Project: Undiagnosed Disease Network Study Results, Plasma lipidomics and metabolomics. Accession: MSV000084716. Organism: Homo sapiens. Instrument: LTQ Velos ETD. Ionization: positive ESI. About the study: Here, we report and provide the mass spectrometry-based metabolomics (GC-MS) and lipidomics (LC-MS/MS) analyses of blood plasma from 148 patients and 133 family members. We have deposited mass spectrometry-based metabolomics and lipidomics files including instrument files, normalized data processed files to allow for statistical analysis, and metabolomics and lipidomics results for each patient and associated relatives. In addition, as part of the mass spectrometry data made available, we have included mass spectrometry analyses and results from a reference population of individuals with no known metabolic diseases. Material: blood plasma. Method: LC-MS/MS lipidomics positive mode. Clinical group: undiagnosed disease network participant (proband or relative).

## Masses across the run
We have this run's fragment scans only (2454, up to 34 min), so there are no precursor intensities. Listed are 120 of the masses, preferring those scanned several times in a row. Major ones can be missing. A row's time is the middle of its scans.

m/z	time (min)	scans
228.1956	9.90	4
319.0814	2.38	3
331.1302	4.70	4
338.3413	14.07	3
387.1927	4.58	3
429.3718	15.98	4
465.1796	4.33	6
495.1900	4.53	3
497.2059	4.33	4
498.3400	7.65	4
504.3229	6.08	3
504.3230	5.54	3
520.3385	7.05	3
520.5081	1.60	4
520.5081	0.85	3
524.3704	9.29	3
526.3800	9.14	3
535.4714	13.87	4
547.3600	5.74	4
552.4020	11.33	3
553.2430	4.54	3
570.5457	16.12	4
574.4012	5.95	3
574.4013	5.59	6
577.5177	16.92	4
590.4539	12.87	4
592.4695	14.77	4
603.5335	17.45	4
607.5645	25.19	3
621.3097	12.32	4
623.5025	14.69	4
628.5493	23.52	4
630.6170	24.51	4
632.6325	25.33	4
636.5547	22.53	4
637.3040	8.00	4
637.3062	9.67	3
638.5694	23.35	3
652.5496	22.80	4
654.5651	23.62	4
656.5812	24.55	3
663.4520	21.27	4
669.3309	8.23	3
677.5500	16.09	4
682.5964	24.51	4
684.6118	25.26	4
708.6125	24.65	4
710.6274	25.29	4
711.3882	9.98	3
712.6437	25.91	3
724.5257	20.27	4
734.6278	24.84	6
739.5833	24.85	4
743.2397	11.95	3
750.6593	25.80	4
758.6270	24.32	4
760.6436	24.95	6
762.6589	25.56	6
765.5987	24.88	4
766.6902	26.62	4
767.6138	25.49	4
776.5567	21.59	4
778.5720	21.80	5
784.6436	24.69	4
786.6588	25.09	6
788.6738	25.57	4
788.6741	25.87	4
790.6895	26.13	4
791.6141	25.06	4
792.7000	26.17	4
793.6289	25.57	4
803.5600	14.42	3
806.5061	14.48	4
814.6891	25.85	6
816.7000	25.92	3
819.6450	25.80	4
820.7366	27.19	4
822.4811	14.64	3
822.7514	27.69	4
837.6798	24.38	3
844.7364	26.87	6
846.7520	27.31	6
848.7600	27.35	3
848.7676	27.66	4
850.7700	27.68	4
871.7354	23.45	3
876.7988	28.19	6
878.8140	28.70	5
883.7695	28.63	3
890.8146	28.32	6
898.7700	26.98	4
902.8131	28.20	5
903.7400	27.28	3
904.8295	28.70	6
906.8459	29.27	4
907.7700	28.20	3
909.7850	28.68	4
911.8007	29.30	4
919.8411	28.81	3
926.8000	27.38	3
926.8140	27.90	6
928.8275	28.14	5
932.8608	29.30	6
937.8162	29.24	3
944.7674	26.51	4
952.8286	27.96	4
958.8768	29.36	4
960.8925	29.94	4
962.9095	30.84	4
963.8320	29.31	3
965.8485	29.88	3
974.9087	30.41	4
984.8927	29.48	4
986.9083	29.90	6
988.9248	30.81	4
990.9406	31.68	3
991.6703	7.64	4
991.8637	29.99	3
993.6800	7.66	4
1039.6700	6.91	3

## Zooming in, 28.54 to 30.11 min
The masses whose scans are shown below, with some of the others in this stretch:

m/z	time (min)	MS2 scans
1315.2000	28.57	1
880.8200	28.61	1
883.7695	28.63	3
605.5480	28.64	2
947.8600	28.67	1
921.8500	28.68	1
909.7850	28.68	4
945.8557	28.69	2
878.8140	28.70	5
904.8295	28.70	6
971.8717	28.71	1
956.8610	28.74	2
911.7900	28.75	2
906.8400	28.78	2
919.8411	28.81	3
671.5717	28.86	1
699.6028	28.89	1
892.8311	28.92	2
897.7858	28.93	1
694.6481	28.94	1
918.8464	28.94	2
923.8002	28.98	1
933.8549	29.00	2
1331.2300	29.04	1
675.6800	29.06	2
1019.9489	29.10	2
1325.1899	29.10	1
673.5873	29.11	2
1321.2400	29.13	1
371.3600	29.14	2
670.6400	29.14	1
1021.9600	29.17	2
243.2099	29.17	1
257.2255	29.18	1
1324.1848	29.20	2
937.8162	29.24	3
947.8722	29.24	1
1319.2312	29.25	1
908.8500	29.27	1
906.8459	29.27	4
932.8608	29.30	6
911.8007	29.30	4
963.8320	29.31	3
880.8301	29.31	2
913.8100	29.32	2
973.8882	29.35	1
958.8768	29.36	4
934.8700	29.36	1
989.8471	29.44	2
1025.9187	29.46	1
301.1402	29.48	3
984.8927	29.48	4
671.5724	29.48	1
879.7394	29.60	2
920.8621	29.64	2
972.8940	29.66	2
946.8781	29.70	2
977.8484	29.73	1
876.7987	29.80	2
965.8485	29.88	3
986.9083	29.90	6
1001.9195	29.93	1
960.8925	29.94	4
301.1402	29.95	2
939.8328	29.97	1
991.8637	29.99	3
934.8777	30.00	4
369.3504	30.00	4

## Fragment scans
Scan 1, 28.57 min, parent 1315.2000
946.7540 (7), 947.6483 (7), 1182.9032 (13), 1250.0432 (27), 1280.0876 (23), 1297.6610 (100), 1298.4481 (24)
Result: Composition C90H156NO4+; not identified further. Another ion of the same compound would help confirm this.

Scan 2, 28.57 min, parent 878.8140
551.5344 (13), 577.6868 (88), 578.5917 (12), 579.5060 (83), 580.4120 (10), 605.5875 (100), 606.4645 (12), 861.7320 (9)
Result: Ion C55H108NO6+, likely [M+NH4]+ of C55H104O6; structure open.

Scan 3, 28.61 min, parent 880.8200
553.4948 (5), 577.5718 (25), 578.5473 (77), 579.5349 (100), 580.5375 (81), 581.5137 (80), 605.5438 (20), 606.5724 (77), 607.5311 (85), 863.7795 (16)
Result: Ion formula probably C55H108NO6+. The selected precursor is its M+2 isotope peak.

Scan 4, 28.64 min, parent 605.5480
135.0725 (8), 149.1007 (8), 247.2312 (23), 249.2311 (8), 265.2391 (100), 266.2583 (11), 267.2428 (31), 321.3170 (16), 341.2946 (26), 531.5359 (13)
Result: Composition C39H73O4+; not identified further. This scan alone may not settle the call.

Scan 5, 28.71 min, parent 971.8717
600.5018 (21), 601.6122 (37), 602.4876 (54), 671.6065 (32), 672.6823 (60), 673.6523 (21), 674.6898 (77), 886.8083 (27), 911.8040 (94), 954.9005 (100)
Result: Ion formula probably C61H115N2O6+. Another ion of the same compound would help confirm this.
Peak formulas, by exact mass: 911.8040 C59H107O6+ | 671.6065 C43H79N2O3+ | 602.4876 C38H66O5+•

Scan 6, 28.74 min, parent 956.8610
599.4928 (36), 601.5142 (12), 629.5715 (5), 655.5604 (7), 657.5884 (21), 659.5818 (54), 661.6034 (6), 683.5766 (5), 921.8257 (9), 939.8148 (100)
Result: Composition C61H114NO6+; not identified further. This scan alone may not settle the call.

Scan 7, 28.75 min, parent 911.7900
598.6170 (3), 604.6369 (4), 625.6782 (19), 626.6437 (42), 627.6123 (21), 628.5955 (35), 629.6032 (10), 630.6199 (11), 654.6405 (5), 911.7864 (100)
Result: Ion formula probably C57H106NaO6+. The selected precursor is its M+2 isotope peak.

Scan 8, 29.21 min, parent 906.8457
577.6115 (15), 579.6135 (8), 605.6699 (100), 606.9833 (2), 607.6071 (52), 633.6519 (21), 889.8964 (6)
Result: Ion formula probably C57H112NO6+. This scan alone may not settle the call.

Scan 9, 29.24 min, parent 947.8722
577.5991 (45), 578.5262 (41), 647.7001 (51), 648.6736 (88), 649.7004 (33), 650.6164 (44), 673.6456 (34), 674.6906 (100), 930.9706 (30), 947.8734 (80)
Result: Composition C59H115N2O6+; not identified further. Another ion of the same compound would help confirm this.

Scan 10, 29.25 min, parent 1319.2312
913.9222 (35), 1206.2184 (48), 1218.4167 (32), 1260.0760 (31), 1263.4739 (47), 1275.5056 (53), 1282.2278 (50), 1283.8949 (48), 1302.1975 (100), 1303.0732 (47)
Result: Ion formula probably C90H160NO4+. Another ion of the same compound would help confirm this.

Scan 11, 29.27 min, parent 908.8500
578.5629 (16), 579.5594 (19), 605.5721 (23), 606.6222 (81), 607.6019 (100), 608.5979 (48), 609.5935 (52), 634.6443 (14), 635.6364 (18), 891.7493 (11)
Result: Ion formula probably C57H112NO6+. The selected precursor is its M+2 isotope peak.

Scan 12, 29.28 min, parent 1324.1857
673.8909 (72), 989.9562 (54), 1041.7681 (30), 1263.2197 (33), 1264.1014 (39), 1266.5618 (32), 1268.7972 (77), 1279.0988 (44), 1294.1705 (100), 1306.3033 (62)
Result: Ion formula probably C90H156NaO4+. Another ion of the same compound would help confirm this.

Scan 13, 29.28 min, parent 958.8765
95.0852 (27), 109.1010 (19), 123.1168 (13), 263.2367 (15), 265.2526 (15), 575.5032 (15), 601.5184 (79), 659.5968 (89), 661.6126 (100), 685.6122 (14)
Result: triacylglycerol; TG 58:3; C61H112O6; [M+NH4]+. Only the total of carbons and double bonds is known.
Peak formulas, by exact mass: 685.6122 C45H81O4+ | 661.6126 C43H81O4+ | 659.5968 C43H79O4+ | 601.5184 C39H69O4+ | 575.5032 C37H67O4+ | 265.2526 C18H33O+ | 263.2367 C18H31O+ | 123.1168 C9H15+ | 109.1010 C8H13+ | 95.0852 C7H11+

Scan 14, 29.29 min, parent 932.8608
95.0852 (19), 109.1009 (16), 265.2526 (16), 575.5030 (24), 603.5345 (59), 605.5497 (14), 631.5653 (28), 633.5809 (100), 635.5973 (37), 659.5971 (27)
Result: [M+NH4]+ of TG 56:2, C59H110O6 (rule-based lipid annotation). Sum composition; the individual chains are not resolved.
Peak formulas, by exact mass: 659.5971 C43H79O4+ | 635.5973 C41H79O4+ | 633.5809 C41H77O4+ | 631.5653 C41H75O4+ | 605.5497 C39H73O4+ | 603.5345 C39H71O4+ | 575.5030 C37H67O4+ | 265.2526 C18H33O+ | 109.1009 C8H13+ | 95.0852 C7H11+

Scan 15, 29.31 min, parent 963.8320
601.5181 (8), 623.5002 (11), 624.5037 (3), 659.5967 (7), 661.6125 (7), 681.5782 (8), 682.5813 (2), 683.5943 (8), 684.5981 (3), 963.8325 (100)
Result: Elutes with scan 13, and together they fit one molecule, C61H112O6, as [M+NH4]+ there and [M+Na]+ here. The ion is then C61H112NaO6+.
Peak formulas, by exact mass: 963.8325 precursor | 623.5002 C39H68NaO4+

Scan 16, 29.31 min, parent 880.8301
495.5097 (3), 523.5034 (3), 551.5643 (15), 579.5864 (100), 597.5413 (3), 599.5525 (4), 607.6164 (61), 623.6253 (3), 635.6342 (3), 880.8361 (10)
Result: Composition C55H110NO6+; not identified further. This scan alone may not settle the call.

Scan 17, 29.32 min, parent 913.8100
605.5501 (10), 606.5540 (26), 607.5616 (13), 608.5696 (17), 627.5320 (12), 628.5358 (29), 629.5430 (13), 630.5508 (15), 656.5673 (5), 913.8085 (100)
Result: Unassigned.

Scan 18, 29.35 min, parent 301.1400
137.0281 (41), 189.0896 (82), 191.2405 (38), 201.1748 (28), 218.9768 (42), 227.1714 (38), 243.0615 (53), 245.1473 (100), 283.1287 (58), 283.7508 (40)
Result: Ion formula probably C16H22NaO4+. This scan alone may not settle the call.

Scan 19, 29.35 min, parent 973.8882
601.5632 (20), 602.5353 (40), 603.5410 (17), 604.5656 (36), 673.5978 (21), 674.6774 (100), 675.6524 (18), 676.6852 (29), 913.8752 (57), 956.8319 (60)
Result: Ion formula probably C61H117N2O6+. Another ion of the same compound would help confirm this.
Peak formulas, by exact mass: 674.6774 C45H88NO2+ | 673.5978 C43H79NO4+• | 604.5656 C39H74NO3+ | 602.5353 C35H72NO6+

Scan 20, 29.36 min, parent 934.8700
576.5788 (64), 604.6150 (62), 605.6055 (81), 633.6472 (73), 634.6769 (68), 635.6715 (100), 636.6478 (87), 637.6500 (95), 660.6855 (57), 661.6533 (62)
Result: Ion formula probably C59H114NO6+. The selected precursor is its M+2 isotope peak.

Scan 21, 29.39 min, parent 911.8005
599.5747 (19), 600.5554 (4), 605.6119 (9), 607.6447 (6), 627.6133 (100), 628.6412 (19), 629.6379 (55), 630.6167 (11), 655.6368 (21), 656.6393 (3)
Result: Composition C57H108NaO6+; not identified further. This scan alone may not settle the call.

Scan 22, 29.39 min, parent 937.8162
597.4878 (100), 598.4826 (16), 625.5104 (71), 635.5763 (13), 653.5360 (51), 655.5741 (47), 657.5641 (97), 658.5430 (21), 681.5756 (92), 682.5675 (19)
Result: Elutes with scan 14, and the two masses fit one molecule, C59H110O6, as [M+NH4]+ there and [M+Na]+ here. That would make the ion C59H110NaO6+.

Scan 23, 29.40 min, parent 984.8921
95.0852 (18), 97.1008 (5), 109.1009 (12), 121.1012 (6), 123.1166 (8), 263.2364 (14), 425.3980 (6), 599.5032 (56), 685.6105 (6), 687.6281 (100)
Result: Level 3: TG 60:4 | C63H114O6 | [M+NH4]+.
Peak formulas, by exact mass: 687.6281 C45H83O4+ | 685.6105 C45H81O4+ | 599.5032 C39H67O4+ | 425.3980 C27H53O3+ | 263.2364 C18H31O+ | 123.1166 C9H15+ | 121.1012 C9H13+ | 109.1009 C8H13+ | 97.1008 C7H13+ | 95.0852 C7H11+

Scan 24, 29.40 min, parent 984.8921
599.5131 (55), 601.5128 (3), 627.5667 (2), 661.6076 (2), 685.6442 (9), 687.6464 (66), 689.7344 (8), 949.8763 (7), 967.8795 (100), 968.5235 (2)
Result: Composition C63H118NO6+; not identified further.
Peak formulas, by exact mass: 687.6464 C42H87O6+

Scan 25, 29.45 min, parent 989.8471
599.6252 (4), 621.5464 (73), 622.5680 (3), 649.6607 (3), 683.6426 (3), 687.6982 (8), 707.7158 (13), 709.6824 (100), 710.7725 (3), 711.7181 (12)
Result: Elutes with scan 23, and the two masses fit one molecule, C63H114O6, as [M+NH4]+ there and [M+Na]+ here. So this ion is probably C63H114NaO6+.
Peak formulas, by exact mass: 711.7181 C46H95O4+ | 621.5464 C39H73O5+

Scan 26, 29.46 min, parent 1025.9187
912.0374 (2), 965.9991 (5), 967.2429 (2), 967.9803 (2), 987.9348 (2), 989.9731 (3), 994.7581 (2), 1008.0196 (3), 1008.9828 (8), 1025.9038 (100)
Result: Ion formula probably C65H121N2O6+. Another ion of the same compound would help confirm this.

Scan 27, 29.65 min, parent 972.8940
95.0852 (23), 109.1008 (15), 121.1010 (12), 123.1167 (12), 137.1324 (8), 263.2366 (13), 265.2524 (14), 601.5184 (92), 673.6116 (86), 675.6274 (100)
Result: Level 3: TG 59:3 | C62H114O6 | [M+NH4]+. Only the total of carbons and double bonds is known.
Peak formulas, by exact mass: 675.6274 C44H83O4+ | 673.6116 C44H81O4+ | 601.5184 C39H69O4+ | 265.2524 C18H33O+ | 263.2366 C18H31O+ | 137.1324 C10H17+ | 123.1167 C9H15+ | 121.1010 C9H13+ | 109.1008 C8H13+ | 95.0852 C7H11+

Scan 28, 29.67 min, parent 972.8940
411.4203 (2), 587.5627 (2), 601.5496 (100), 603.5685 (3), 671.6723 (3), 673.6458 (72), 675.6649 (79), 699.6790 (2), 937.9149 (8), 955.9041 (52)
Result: Composition C62H118NO6+; not identified further.

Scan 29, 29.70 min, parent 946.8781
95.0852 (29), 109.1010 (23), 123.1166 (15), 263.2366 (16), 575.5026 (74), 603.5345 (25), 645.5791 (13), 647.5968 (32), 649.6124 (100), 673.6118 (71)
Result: Level 3: TG 57:2 | C60H112O6 | [M+NH4]+. Only the total of carbons and double bonds is known.
Peak formulas, by exact mass: 673.6118 C44H81O4+ | 649.6124 C42H81O4+ | 647.5968 C42H79O4+ | 645.5791 C42H77O4+ | 603.5345 C39H71O4+ | 575.5026 C37H67O4+ | 263.2366 C18H31O+ | 123.1166 C9H15+ | 109.1010 C8H13+ | 95.0852 C7H11+

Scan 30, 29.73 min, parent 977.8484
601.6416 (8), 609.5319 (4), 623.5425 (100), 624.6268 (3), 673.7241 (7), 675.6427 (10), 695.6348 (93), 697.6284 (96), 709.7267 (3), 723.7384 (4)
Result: Elutes with scan 27, and together they fit one molecule, C62H114O6, as [M+NH4]+ there and [M+Na]+ here. That would make the ion C62H114NaO6+.

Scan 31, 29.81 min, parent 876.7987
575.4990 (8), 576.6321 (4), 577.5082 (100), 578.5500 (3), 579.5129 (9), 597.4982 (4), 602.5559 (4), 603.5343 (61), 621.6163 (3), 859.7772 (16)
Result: Composition C55H106NO6+; not identified further. Class: Glycerolipids.
Peak formulas, by exact mass: 859.7772 C55H103O6+ | 603.5343 C39H71O4+ | 577.5082 C36H67NO4+•

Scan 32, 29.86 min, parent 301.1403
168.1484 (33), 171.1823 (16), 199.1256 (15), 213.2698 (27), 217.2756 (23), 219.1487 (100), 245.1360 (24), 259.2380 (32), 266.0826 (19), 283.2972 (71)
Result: Ion formula probably C16H22NaO4+. This scan alone may not settle the call. Much of the strong signal is not assigned to this ion.

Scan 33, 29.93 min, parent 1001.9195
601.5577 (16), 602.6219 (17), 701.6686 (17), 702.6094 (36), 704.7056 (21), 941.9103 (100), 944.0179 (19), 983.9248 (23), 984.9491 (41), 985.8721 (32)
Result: Ion formula probably C63H121N2O6+. Another ion of the same compound would help confirm this.
Peak formulas, by exact mass: 941.9103 C62H119NO4+• | 701.6686 C46H87NO3+• | 602.6219 C41H80NO+ | 601.5577 C40H73O3+

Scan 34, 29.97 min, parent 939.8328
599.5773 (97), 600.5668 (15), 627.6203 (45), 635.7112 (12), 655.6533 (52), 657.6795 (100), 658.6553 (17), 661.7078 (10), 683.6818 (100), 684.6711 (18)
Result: Ion formula probably C61H111O6+. This scan alone may not settle the call.

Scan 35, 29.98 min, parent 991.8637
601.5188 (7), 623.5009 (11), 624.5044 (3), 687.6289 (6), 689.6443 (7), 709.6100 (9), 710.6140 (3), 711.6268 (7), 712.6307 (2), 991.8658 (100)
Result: Ion C63H116NaO6+, likely [M+Na]+ of C63H116O6; structure open. Class: Glycerolipids.
Peak formulas, by exact mass: 991.8658 precursor | 623.5009 C39H68NaO4+

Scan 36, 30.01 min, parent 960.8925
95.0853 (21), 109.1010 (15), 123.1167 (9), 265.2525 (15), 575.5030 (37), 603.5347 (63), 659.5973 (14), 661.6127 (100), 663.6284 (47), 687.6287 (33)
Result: Lipid: TG 58:2 (C61H114O6, [M+NH4]+). Sum composition; the individual chains are not resolved.
Peak formulas, by exact mass: 687.6287 C45H83O4+ | 663.6284 C43H83O4+ | 661.6127 C43H81O4+ | 659.5973 C43H79O4+ | 603.5347 C39H71O4+ | 575.5030 C37H67O4+ | 265.2525 C18H33O+ | 123.1167 C9H15+ | 109.1010 C8H13+ | 95.0853 C7H11+

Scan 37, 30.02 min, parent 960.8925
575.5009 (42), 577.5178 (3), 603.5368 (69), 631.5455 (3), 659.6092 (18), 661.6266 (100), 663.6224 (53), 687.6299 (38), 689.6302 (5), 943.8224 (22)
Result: triacylglycerol; TG 58:2; C61H114O6; [M+NH4]+. Sum composition; the individual chains are not resolved.
Peak formulas, by exact mass: 687.6299 C45H83O4+ | 603.5368 C39H71O4+ | 575.5009 C37H67O4+

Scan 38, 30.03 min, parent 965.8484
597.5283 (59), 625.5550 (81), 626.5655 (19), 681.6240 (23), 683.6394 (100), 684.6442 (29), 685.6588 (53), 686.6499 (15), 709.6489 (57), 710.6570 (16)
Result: Elutes with scan 36, and the two masses fit one molecule, C61H114O6, as [M+NH4]+ there and [M+Na]+ here. So this ion is probably C61H114NaO6+.
Peak formulas, by exact mass: 626.5655 C42H74O3+•

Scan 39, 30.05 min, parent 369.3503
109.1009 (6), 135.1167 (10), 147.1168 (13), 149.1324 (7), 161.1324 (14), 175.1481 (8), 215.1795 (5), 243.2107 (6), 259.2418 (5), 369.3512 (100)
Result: Composition C27H45+; not identified further. Class: Steroids and steroid derivatives.
Peak formulas, by exact mass: 369.3512 precursor | 259.2418 C19H31+ | 243.2107 C18H27+ | 215.1795 C16H23+ | 175.1481 C13H19+ | 161.1324 C12H17+ | 149.1324 C11H17+ | 147.1168 C11H15+ | 135.1167 C10H15+ | 109.1009 C8H13+

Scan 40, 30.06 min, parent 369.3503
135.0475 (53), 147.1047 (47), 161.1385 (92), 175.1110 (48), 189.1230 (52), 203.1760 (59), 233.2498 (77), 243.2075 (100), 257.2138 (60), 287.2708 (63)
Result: Composition C27H45+; not identified further. This scan alone may not settle the call. Much of the strong signal is not assigned to this ion.

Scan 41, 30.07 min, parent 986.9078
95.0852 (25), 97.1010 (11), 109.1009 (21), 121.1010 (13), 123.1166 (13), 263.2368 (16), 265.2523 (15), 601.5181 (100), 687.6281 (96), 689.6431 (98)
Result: Level 3: TG 60:3 | C63H116O6 | [M+NH4]+. Sum composition; the individual chains are not resolved.
Peak formulas, by exact mass: 689.6431 C45H85O4+ | 687.6281 C45H83O4+ | 601.5181 C39H69O4+ | 265.2523 C18H33O+ | 263.2368 C18H31O+ | 123.1166 C9H15+ | 121.1010 C9H13+ | 109.1009 C8H13+ | 97.1010 C7H13+ | 95.0852 C7H11+

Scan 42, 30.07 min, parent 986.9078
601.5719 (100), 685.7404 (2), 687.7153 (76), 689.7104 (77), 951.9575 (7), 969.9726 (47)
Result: Ion formula probably C63H120NO6+. This scan alone may not settle the call.

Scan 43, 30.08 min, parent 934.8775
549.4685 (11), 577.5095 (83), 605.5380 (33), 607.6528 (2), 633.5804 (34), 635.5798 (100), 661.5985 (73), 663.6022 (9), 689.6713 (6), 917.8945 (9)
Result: Composition C59H116NO6+; not identified further.

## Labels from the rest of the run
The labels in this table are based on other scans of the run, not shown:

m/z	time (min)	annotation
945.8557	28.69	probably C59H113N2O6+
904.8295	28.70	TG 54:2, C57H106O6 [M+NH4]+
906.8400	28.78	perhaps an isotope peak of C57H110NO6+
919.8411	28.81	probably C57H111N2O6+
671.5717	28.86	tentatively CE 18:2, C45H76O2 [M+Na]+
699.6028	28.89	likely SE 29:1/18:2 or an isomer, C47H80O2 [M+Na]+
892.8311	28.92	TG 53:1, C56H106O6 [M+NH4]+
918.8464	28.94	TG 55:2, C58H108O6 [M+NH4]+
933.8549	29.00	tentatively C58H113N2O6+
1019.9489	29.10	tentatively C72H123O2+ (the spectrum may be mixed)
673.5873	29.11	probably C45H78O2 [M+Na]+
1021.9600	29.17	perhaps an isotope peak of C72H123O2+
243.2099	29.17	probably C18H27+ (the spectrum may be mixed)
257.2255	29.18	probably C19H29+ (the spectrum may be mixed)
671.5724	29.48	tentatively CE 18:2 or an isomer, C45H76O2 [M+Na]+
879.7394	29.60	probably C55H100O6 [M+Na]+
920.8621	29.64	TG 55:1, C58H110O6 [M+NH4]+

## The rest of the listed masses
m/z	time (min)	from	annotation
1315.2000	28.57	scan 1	probably C90H156NO4+
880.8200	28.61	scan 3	perhaps an isotope peak of C55H108NO6+
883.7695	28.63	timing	probably [M+Na]+ of the molecule that gives 878.8140 (C55H104O6)
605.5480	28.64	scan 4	probably C39H73O4+
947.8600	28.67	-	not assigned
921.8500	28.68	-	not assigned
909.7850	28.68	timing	probably [M+Na]+ of the molecule that gives 904.8295 (TG 54:2)
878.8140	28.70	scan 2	probably C55H104O6 [M+NH4]+
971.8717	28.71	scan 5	tentatively C61H115N2O6+
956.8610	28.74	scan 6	probably C61H114NO6+
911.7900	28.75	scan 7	perhaps an isotope peak of C57H106NaO6+
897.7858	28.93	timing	probably [M+Na]+ of the molecule that gives 892.8311 (TG 53:1)
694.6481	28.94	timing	probably [M+NH4]+ of the molecule that gives 699.6028 (likely SE 29:1/18:2 or an isomer)
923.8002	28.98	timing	probably [M+Na]+ of the molecule that gives 918.8464 (TG 55:2)
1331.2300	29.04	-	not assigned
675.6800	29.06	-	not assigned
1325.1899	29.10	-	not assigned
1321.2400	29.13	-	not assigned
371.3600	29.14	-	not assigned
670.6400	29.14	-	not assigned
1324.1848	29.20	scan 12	tentatively C90H156NaO4+
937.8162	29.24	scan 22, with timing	probably [M+Na]+ of the molecule that gives 932.8608 (TG 56:2)
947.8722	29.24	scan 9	probably C59H115N2O6+
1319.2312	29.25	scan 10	tentatively C90H160NO4+
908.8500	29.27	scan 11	perhaps an isotope peak of C57H112NO6+
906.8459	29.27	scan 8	tentatively C57H112NO6+
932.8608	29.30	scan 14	TG 56:2, C59H110O6 [M+NH4]+
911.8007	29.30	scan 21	probably C57H108NaO6+
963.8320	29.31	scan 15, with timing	probably [M+Na]+ of the molecule that gives 958.8768 (TG 58:3)
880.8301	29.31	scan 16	probably C55H110NO6+
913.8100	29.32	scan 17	not assigned
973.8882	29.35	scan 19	tentatively C61H117N2O6+
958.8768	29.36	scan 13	TG 58:3, C61H112O6 [M+NH4]+
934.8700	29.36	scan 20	perhaps an isotope peak of C59H114NO6+
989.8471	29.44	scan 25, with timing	probably [M+Na]+ of the molecule that gives 984.8927 (TG 60:4)
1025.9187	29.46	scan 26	tentatively C65H121N2O6+
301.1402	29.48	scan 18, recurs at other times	tentatively C16H22NaO4+ (perhaps background, or a peak's tail)
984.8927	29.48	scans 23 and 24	TG 60:4, C63H114O6 [M+NH4]+
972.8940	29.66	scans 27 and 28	TG 59:3, C62H114O6 [M+NH4]+
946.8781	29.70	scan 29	TG 57:2, C60H112O6 [M+NH4]+
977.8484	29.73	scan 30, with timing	probably [M+Na]+ of the molecule that gives 972.8940 (TG 59:3)
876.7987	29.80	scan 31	C55H106NO6+
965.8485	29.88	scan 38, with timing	probably [M+Na]+ of the molecule that gives 960.8925 (TG 58:2)
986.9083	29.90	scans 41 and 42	TG 60:3, C63H116O6 [M+NH4]+
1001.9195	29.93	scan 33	tentatively C63H121N2O6+
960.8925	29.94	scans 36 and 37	TG 58:2, C61H114O6 [M+NH4]+
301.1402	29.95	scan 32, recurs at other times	tentatively C16H22NaO4+ (the spectrum may be mixed) (perhaps background, or a peak's tail)
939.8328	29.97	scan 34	tentatively C61H111O6+
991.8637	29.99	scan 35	probably C63H116O6 [M+Na]+
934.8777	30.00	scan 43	probably C59H116NO6+
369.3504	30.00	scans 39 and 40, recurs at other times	C27H45+ (perhaps background, or a peak's tail)

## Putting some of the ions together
- At 28.70 min, 2 masses probably come from one molecule, C55H104O6: 878.8140 [M+NH4]+ and 883.7695 [M+Na]+.
- At 28.70 min, 2 masses probably come from one molecule, TG 54:2 (C57H106O6): 904.8295 [M+NH4]+ and 909.7850 [M+Na]+.
- At 28.89 min, 2 masses probably come from one molecule, likely SE 29:1/18:2 or an isomer (C47H80O2): 699.6028 [M+Na]+ and 694.6481 [M+NH4]+.
- At 28.92 min, 2 masses probably come from one molecule, TG 53:1 (C56H106O6): 892.8311 [M+NH4]+ and 897.7858 [M+Na]+.
- At 28.94 min, 2 masses probably come from one molecule, TG 55:2 (C58H108O6): 918.8464 [M+NH4]+ and 923.8002 [M+Na]+.
- At 29.30 min, 2 masses probably come from one molecule, TG 56:2 (C59H110O6): 932.8608 [M+NH4]+ and 937.8162 [M+Na]+.
- At 29.36 min, 2 masses probably come from one molecule, TG 58:3 (C61H112O6): 958.8768 [M+NH4]+ and 963.8320 [M+Na]+.
- At 29.48 min, 2 masses probably come from one molecule, TG 60:4 (C63H114O6): 984.8927 [M+NH4]+ and 989.8471 [M+Na]+.
- At 29.66 min, 2 masses probably come from one molecule, TG 59:3 (C62H114O6): 972.8940 [M+NH4]+ and 977.8484 [M+Na]+.
- At 29.94 min, 2 masses probably come from one molecule, TG 58:2 (C61H114O6): 960.8925 [M+NH4]+ and 965.8485 [M+Na]+.